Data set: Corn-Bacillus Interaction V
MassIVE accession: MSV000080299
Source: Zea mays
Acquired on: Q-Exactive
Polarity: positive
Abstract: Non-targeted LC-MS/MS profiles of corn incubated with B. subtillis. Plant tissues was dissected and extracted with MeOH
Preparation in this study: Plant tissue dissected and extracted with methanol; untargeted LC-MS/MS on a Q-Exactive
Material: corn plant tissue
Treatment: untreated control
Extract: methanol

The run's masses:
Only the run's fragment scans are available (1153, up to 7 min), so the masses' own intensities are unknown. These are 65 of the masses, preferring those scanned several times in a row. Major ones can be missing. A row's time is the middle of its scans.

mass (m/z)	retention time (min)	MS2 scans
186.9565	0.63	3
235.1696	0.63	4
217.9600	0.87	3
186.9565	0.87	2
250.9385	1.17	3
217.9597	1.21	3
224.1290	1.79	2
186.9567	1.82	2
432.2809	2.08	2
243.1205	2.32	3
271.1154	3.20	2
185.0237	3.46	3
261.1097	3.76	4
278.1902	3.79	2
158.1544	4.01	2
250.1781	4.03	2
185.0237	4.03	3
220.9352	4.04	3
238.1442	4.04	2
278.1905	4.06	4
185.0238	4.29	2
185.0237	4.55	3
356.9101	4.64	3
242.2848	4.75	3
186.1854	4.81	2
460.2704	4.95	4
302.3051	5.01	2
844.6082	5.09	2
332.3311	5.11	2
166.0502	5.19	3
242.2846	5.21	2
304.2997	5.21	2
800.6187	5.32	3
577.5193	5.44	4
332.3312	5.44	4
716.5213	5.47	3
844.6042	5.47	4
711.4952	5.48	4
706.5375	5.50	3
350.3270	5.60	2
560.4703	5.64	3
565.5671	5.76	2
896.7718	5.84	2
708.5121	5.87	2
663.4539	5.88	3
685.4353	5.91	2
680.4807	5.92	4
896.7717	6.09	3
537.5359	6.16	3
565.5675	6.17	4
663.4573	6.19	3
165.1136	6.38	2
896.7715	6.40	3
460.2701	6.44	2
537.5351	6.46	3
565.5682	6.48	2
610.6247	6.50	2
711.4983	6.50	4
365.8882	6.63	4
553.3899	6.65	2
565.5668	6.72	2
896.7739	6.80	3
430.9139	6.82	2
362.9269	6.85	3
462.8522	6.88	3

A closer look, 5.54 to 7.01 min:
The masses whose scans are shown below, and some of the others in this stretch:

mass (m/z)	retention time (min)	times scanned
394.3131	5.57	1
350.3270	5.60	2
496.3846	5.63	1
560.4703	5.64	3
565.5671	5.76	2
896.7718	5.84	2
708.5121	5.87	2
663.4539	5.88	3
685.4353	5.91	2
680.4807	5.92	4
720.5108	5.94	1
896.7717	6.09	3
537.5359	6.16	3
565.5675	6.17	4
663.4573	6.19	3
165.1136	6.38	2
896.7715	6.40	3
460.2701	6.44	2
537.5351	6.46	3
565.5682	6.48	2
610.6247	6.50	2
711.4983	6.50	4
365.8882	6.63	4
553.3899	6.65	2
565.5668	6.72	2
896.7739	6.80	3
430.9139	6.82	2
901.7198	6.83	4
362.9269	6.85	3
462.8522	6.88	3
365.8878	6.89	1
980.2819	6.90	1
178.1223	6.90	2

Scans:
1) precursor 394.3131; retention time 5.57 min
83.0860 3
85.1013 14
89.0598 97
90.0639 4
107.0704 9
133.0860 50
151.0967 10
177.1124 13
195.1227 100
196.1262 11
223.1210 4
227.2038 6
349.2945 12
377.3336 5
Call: No confident match or formula.

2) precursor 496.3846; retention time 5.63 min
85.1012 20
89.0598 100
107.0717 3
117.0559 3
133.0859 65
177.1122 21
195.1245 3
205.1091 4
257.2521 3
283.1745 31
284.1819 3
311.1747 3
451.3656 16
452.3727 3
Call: Likely formula C25H50O8 ([M+NH4]+, ion C25H54NO8+).
Candidates for C25H50O8 [M+NH4]+, with the chance of each: CCCCCCCCCCCCOCCOCCOCCOCCOCCOCCOC=O (in silico), p=0.16 | not listed, p=0.84
Peak assignments: m/z 85.1012 C6H13+ | m/z 89.0598 C4H9O2+ | m/z 133.0859 C6H13O3+ | m/z 177.1122 C8H17O4+ | m/z 283.1745 C12H27O7+ | m/z 451.3656 C24H51O7+ (loss of CH3NO)

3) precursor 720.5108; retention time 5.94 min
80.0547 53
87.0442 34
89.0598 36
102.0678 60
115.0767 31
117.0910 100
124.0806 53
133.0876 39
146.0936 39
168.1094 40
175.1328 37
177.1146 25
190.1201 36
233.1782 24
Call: No annotation.

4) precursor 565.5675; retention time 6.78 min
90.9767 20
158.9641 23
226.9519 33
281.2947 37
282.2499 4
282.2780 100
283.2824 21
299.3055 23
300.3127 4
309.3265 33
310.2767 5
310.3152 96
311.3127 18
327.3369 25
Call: Likely N-[2-(hexadecanoylamino)ethyl]octadecanamide, CCCCCCCCCCCCCCCCCC(=O)NCCNC(=O)CCCCCCCCCCCCCCC or a close isomer (C36H72N2O2, [M+H]+). A better scan would help confirm this.
Peak assignments: m/z 281.2947 C18H37N2+ | m/z 282.2780 C18H36NO+ | m/z 299.3055 C18H39N2O+ | m/z 309.3265 C20H41N2+ | m/z 327.3369 C20H43N2O+

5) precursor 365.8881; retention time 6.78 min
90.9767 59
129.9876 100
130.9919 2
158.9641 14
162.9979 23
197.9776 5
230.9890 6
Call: Reads as inorganic or metal-containing ion.

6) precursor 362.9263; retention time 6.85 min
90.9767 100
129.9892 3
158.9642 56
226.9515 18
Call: Reads as salt cluster ion.

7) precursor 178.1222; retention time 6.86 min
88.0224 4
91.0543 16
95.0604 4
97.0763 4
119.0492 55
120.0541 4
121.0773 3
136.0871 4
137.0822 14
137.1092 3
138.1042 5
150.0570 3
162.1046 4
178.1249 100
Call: Precursor loses C3H9N to 119.0492. Ranked ion formulas (unconfirmed): C11H16NO+, score 0.34.

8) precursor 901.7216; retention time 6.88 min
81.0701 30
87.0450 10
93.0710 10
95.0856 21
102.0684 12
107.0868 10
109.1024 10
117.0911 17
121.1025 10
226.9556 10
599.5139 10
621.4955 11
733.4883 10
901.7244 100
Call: Ion formula C57H98NaO6+; adduct and structure open. A better scan would help confirm this.

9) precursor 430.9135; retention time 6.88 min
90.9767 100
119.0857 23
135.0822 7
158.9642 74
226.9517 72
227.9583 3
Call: Reads as salt cluster ion.

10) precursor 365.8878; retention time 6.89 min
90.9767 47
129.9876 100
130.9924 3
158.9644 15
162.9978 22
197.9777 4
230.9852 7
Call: Reads as inorganic or metal-containing ion.

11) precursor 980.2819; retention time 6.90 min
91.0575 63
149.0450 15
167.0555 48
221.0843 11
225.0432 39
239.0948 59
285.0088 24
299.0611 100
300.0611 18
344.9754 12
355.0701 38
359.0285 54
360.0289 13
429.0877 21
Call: Reads as siloxane background ion.

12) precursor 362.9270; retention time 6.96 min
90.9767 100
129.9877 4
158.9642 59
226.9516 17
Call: Reads as salt cluster ion.

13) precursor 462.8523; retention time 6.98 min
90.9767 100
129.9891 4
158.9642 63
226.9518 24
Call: Probably not a sample metabolite as such: salt cluster ion, C4H8O10Cl2Na6K+.

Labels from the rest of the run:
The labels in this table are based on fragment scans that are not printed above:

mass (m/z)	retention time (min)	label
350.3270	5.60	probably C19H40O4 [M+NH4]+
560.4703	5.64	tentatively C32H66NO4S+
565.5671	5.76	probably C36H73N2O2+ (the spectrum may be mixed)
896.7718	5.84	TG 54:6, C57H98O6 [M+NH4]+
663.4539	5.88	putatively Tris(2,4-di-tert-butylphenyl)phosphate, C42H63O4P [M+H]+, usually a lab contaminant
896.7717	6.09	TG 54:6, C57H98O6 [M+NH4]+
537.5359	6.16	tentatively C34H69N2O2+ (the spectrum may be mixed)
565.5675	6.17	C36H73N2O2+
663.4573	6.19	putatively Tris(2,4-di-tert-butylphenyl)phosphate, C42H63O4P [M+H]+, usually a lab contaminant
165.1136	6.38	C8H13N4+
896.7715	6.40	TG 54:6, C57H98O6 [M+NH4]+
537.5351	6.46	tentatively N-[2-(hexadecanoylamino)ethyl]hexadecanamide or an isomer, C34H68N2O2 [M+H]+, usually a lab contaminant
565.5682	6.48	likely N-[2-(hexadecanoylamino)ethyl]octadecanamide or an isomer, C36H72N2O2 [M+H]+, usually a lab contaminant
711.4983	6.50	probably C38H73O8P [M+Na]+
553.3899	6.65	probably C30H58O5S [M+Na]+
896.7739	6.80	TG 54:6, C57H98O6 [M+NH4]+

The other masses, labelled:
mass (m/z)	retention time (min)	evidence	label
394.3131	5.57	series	probably an ethoxylated polymer, one of a series with steps of C2H4O
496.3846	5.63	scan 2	probably C25H50O8 [M+NH4]+
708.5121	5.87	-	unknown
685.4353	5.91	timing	probably [M+Na]+ of the molecule that gives 663.4539 (putatively Tris(2,4-di-tert-butylphenyl)phosphate), usually a lab contaminant
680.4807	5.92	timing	probably [M+NH4]+ of the molecule that gives 663.4539 (putatively Tris(2,4-di-tert-butylphenyl)phosphate), usually a lab contaminant
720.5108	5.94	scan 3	unknown
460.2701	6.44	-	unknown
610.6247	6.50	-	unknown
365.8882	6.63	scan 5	probably an inorganic or metal-containing ion
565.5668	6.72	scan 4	likely N-[2-(hexadecanoylamino)ethyl]octadecanamide or an isomer, C36H72N2O2 [M+H]+, usually a lab contaminant
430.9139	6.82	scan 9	probably a salt cluster ion
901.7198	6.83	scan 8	probably C57H98NaO6+
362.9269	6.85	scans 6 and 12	probably a salt cluster ion
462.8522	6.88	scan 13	probably a salt cluster ion
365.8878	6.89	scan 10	probably an inorganic or metal-containing ion
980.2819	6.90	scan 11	probably a siloxane background ion
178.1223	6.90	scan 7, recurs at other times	unknown (perhaps background, or a peak's tail)

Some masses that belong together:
- At 5.88 min, 3 masses probably come from one molecule, putatively Tris(2,4-di-tert-butylphenyl)phosphate (C42H63O4P), usually a lab contaminant: 663.4539 [M+H]+, 685.4353 [M+Na]+ and 680.4807 [M+NH4]+.